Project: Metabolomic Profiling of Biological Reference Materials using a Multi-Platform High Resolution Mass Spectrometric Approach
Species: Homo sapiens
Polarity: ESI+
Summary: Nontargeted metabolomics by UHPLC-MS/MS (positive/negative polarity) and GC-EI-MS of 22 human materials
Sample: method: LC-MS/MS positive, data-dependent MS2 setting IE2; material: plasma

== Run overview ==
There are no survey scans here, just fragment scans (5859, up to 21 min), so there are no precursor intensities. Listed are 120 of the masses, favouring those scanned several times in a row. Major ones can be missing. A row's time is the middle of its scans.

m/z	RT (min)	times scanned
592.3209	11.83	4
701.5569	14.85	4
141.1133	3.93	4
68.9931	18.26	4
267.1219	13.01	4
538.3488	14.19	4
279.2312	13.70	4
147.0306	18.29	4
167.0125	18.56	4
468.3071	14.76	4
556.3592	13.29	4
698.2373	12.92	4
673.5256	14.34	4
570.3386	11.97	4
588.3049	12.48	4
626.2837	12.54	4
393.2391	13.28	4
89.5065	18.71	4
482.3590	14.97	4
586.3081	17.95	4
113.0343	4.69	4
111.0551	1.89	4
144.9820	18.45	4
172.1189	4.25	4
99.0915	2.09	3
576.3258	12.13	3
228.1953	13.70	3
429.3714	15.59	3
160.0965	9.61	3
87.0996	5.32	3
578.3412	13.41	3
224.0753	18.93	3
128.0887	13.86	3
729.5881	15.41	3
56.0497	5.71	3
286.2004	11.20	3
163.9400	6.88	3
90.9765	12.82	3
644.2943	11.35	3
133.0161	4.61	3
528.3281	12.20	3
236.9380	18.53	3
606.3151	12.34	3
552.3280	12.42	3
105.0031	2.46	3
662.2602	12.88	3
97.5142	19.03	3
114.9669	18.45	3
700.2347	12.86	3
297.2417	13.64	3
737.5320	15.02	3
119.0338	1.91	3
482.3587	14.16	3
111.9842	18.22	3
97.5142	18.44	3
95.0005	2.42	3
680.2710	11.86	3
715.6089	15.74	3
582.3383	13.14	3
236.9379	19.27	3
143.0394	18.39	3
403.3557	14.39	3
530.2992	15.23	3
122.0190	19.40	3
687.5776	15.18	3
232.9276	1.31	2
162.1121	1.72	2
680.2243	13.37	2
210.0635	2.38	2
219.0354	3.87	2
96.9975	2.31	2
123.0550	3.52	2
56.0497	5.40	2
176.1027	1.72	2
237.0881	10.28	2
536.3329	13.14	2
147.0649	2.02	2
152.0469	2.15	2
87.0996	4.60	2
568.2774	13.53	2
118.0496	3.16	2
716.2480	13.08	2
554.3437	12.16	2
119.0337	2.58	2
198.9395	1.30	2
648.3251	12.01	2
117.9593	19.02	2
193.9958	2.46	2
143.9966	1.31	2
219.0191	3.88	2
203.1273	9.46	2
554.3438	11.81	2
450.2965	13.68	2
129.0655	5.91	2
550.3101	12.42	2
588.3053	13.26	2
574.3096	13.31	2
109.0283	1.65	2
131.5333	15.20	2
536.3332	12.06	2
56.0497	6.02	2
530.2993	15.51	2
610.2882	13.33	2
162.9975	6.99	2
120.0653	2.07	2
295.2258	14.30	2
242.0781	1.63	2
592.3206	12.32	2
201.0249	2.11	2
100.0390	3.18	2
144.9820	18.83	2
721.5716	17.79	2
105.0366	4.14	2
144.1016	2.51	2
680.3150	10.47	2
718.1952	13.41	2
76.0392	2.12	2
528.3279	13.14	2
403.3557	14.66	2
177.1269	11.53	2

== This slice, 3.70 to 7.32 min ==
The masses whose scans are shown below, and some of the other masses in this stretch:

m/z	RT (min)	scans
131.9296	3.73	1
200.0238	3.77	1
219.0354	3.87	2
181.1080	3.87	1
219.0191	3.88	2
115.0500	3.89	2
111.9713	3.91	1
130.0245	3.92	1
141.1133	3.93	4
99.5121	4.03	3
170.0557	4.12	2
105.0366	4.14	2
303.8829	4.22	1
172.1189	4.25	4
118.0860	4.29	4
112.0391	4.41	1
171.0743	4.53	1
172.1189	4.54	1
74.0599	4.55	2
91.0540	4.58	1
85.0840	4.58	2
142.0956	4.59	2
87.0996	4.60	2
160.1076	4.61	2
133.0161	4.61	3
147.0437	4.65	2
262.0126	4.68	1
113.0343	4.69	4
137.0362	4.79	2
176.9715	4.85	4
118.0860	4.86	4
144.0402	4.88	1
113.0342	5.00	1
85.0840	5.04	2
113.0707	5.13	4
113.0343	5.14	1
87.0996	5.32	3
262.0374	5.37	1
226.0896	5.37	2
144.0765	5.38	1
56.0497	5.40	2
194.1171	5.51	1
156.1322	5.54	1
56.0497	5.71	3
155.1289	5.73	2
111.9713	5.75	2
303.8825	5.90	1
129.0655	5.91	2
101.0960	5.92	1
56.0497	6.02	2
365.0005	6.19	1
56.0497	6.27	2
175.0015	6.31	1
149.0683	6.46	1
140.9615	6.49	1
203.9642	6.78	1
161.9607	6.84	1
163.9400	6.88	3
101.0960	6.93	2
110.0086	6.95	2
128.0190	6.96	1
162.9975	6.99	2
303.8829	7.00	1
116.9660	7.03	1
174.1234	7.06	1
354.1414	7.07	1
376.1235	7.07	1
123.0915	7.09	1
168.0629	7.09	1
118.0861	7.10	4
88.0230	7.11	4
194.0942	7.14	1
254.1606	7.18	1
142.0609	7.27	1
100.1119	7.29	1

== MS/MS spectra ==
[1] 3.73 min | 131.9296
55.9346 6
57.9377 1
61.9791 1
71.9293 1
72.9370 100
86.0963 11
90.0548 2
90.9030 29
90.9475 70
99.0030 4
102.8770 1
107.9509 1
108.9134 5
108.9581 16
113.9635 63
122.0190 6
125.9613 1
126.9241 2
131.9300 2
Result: Likely inorganic or metal-containing ion.

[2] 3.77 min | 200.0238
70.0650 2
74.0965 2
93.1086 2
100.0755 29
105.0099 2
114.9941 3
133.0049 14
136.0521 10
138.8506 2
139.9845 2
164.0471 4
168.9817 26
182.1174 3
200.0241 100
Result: Mass differences fit CH5N to 168.9817, HCl to 164.0471.

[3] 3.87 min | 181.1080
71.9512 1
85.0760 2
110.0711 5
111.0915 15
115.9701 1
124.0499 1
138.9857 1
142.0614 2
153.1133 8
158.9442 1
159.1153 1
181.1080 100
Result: Ion C8H13N4O+, likely [M+H]+ of C8H12N4O; structure open.
Peak formulas, by exact mass:
- m/z 85.0760 C4H9N2+ (loss of C4H4N2O)
- m/z 110.0711 C5H8N3+ (loss of C3H5NO)
- m/z 111.0915 C6H11N2+ (loss of C2H2N2O)
- m/z 124.0499 C5H6N3O+ (loss of C3H7N)
- m/z 153.1133 C7H13N4+ (loss of CO)
- m/z 181.1080 C8H13N4O+ precursor

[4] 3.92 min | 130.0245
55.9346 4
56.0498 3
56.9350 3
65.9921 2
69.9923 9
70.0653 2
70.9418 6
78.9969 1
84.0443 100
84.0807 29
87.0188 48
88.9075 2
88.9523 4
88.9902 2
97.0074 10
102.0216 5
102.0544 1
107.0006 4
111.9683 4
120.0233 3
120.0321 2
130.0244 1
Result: Ion formula C3H4N3O3+; adduct and structure open. Possibly formed in the source. Much of the strong signal is not assigned to this ion.

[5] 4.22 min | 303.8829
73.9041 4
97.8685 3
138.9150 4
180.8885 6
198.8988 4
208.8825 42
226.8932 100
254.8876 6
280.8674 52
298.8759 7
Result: Likely inorganic or metal-containing ion.

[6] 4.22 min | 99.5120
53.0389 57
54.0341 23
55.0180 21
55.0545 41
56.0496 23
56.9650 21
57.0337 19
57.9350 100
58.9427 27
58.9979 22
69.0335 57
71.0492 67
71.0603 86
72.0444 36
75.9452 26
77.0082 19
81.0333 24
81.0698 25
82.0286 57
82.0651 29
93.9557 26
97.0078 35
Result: Not annotated.

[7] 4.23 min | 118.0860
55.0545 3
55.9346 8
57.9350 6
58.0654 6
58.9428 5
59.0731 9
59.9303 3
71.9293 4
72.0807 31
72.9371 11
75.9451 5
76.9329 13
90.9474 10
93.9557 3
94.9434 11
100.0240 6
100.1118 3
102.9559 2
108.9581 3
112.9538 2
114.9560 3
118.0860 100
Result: Ion formula C5H12NO2+; adduct and structure open.

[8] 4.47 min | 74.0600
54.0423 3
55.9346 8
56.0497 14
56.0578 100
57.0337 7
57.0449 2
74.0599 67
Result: Ion C3H8NO+, likely [M+H]+ of C3H7NO; structure open.

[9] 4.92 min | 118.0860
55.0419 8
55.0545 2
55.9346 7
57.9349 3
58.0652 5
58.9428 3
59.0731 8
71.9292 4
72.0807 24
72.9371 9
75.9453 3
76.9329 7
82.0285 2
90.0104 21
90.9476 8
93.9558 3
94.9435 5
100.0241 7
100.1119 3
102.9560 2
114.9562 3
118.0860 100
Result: Ion formula C5H12NO2+; adduct and structure open.

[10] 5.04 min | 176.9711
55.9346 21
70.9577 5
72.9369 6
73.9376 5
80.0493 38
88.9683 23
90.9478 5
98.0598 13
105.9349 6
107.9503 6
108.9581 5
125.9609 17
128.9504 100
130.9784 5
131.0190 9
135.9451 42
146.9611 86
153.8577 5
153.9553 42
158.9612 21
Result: Likely inorganic or metal-containing ion.

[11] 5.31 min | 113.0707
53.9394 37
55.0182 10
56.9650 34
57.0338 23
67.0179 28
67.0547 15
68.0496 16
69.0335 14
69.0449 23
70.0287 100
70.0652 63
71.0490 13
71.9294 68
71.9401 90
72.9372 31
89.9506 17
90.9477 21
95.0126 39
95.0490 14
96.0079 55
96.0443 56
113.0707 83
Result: Ion C5H9N2O+, likely [M+H]+ of C5H8N2O; structure open.

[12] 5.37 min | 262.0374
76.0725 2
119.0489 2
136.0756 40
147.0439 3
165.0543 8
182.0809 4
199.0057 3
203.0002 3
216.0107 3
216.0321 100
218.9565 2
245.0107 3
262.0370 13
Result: [M+H]+ of C9H11NO6S, probably tyrosine O-sulfate, NC(Cc1ccc(OS(=O)(=O)O)cc1)C(=O)O. Class: Carboxylic acids and derivatives.
Ranked candidates for C9H11NO6S [M+H]+:
- tyrosine O-sulfate, NC(Cc1ccc(OS(=O)(=O)O)cc1)C(=O)O: 0.76
- something else: 0.24
Peak formulas, by exact mass:
- m/z 136.0756 C8H10NO+ tyrosine immonium
- m/z 165.0543 C9H9O3+ (loss of H3NO3S)
- m/z 216.0321 C8H10NO4S+ (loss of CH2O2)
- m/z 262.0370 C9H12NO6S+ precursor

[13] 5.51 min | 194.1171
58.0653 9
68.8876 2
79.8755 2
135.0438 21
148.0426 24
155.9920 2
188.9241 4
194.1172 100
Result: Ion C11H16NO2+, likely [M+H]+ of C11H15NO2; structure open.
Ranked candidates for C11H15NO2 [M+H]+:
- 1,3-Benzodioxolylbutanamine, CCC(N)Cc1ccc2c(c1)OCO2: 0.21
- CNC(C)Cc1cccc(C(=O)O)c1 (in silico): 0.04
- CC(N)CCc1ccc2cc1OCO2: 0.03
- something else: 0.72
Peak formulas, by exact mass:
- m/z 58.0653 C3H8N+ (loss of C8H8O2)
- m/z 135.0438 C8H7O2+ (loss of C3H9N)
- m/z 194.1172 C11H16NO2+ precursor

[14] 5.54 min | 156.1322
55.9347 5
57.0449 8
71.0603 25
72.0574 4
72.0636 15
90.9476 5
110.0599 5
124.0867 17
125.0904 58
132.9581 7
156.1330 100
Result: Ion formula C7H15N4+; adduct and structure open. What was isolated is the M+1 isotope of that ion.

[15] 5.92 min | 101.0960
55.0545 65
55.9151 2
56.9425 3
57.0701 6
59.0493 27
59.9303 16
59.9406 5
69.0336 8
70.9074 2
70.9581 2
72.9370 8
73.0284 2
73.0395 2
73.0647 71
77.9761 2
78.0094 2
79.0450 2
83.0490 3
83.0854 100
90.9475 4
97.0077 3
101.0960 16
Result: Ion C6H13O+, likely [M+H]+ of C6H12O; structure open.
Peak formulas, by exact mass:
- m/z 55.0545 C4H7+ (loss of C2H6O)
- m/z 57.0701 C4H9+ (loss of C2H4O)
- m/z 59.0493 C3H7O+ (loss of C3H6)
- m/z 73.0647 C4H9O+ (loss of C2H4)
- m/z 83.0854 C6H11+ (loss of H2O)
- m/z 101.0960 C6H13O+ precursor

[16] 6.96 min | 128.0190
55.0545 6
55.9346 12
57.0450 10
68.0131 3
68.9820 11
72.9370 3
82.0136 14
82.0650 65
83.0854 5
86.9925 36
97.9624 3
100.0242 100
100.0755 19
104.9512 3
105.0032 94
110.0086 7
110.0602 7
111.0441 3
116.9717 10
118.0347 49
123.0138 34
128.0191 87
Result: Probably not a sample metabolite as such: magnesium adduct ion, MgC3H6NO3+.

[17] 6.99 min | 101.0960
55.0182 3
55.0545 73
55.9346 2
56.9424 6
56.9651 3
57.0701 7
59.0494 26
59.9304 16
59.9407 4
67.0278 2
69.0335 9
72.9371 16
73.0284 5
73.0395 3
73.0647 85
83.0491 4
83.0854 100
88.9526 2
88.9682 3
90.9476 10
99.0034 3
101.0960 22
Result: Ion C6H13O+, likely [M+H]+ of C6H12O; structure open.
Peak formulas, by exact mass:
- m/z 55.0545 C4H7+ (loss of C2H6O)
- m/z 57.0701 C4H9+ (loss of C2H4O)
- m/z 59.0494 C3H7O+ (loss of C3H6)
- m/z 73.0647 C4H9O+ (loss of C2H4)
- m/z 83.0854 C6H11+ (loss of H2O)
- m/z 101.0960 C6H13O+ precursor

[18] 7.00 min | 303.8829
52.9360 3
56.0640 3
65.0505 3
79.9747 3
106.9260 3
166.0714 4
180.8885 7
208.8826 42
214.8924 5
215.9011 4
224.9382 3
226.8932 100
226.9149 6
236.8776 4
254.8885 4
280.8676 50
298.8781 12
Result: Likely inorganic or metal-containing ion.

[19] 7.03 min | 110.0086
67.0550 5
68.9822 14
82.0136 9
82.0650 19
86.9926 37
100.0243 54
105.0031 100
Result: Probably not a sample metabolite as such: magnesium adduct ion, MgC3H4NO2+.

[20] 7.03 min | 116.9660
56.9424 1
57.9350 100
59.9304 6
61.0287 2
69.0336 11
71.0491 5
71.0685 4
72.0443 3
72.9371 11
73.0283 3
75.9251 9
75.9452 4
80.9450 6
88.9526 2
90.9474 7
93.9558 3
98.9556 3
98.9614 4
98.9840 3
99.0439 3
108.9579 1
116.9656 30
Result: Likely inorganic or metal-containing ion.

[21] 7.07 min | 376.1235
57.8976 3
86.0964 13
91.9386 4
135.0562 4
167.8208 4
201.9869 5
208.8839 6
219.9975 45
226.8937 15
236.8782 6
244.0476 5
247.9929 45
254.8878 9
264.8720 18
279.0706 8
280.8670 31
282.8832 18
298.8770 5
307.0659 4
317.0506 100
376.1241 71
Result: Ranked ion formulas (unconfirmed): C12H24N3NaO7P+, score 0.19. Mass differences fit C3H9N to 317.0506. By mass alone: 86.0964 C5H12N+.

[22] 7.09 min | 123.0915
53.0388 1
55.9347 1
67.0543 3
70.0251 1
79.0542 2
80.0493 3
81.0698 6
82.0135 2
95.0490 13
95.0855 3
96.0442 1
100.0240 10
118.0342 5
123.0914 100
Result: Ion formula probably C7H11N2+. Possibly formed in the source.

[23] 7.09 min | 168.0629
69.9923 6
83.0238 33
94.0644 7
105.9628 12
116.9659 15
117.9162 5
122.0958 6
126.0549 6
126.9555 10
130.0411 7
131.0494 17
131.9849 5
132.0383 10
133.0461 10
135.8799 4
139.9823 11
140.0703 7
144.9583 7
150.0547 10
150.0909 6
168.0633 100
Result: Ion formula probably C6H11NNaO3+. This ion alone may not settle the call.

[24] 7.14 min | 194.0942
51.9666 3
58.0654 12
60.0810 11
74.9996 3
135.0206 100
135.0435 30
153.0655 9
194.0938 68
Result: Mass differences fit C3H9N to 135.0206. By mass alone: 60.0810 C3H10N+, 58.0654 C3H8N+.

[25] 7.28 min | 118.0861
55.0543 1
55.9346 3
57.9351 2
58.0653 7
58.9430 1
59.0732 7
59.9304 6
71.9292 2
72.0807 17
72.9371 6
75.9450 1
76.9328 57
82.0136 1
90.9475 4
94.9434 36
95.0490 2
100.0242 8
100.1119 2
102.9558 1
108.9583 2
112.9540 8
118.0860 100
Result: Ion formula C5H12NO2+; adduct and structure open.

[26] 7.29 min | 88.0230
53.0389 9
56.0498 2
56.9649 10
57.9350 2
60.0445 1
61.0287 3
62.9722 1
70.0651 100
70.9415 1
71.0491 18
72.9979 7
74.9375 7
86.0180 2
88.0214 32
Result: No confident match or formula.

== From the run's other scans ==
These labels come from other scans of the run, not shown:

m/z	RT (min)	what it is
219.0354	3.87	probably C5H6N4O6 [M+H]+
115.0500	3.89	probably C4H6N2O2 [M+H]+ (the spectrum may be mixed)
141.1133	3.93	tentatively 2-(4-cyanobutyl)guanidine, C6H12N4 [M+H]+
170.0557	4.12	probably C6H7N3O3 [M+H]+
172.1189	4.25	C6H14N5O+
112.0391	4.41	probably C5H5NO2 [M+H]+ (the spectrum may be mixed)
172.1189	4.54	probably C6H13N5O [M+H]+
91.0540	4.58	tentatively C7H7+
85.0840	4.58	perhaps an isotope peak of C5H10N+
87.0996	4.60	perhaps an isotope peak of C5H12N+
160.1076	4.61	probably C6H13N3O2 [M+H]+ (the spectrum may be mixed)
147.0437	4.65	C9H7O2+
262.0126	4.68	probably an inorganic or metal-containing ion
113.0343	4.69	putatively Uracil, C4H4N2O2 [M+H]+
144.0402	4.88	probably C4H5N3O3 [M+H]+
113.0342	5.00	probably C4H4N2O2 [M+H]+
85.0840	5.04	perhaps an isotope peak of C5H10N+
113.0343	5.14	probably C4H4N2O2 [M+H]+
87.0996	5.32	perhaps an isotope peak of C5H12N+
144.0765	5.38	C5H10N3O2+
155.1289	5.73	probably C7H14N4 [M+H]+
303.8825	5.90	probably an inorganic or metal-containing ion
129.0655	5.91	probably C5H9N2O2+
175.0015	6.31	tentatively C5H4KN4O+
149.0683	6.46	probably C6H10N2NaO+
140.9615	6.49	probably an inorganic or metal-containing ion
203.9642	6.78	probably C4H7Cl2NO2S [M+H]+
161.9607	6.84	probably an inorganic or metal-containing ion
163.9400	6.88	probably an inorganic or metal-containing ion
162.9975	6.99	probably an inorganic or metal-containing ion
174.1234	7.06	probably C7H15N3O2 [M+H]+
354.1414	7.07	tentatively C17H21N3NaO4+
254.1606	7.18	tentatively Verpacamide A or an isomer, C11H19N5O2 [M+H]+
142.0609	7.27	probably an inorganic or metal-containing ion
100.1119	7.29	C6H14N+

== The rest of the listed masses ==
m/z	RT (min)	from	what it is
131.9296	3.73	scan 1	probably an inorganic or metal-containing ion
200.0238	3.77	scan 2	unlabelled
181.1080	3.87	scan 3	probably C8H12N4O [M+H]+
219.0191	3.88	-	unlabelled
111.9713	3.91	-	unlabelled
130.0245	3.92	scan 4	probably C3H4N3O3+ (the spectrum may be mixed)
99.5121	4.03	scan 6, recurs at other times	unlabelled (perhaps background, or a peak's tail)
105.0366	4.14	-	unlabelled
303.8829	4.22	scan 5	probably an inorganic or metal-containing ion
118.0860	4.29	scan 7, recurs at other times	probably C5H12NO2+ (perhaps background, or a peak's tail)
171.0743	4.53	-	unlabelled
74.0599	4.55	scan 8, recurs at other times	probably C3H7NO [M+H]+ (perhaps background, or a peak's tail)
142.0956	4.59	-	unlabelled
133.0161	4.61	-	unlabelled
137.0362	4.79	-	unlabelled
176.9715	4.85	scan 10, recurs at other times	probably an inorganic or metal-containing ion (perhaps background, or a peak's tail)
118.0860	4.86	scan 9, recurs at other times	probably C5H12NO2+ (perhaps background, or a peak's tail)
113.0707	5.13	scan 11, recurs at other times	probably C5H8N2O [M+H]+ (perhaps background, or a peak's tail)
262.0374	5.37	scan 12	likely tyrosine O-sulfate, C9H11NO6S [M+H]+
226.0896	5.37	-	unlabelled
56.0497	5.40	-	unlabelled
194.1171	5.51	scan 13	probably C11H15NO2 [M+H]+
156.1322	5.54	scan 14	perhaps an isotope peak of C7H15N4+
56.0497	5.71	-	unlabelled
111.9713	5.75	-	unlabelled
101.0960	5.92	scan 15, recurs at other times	probably C6H12O [M+H]+ (perhaps background, or a peak's tail)
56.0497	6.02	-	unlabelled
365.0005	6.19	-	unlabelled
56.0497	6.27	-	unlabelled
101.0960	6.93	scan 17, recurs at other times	probably C6H12O [M+H]+ (perhaps background, or a peak's tail)
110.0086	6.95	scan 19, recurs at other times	probably a magnesium adduct ion (perhaps background, or a peak's tail)
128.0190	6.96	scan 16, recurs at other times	probably a magnesium adduct ion (perhaps background, or a peak's tail)
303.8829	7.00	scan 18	probably an inorganic or metal-containing ion
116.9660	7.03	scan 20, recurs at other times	probably an inorganic or metal-containing ion (perhaps background, or a peak's tail)
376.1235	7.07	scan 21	unlabelled
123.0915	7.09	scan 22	tentatively C7H11N2+
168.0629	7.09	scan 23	tentatively C6H11NNaO3+
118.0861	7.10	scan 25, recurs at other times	probably C5H12NO2+ (perhaps background, or a peak's tail)
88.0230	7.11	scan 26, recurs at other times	unlabelled (perhaps background, or a peak's tail)
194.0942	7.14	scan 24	unlabelled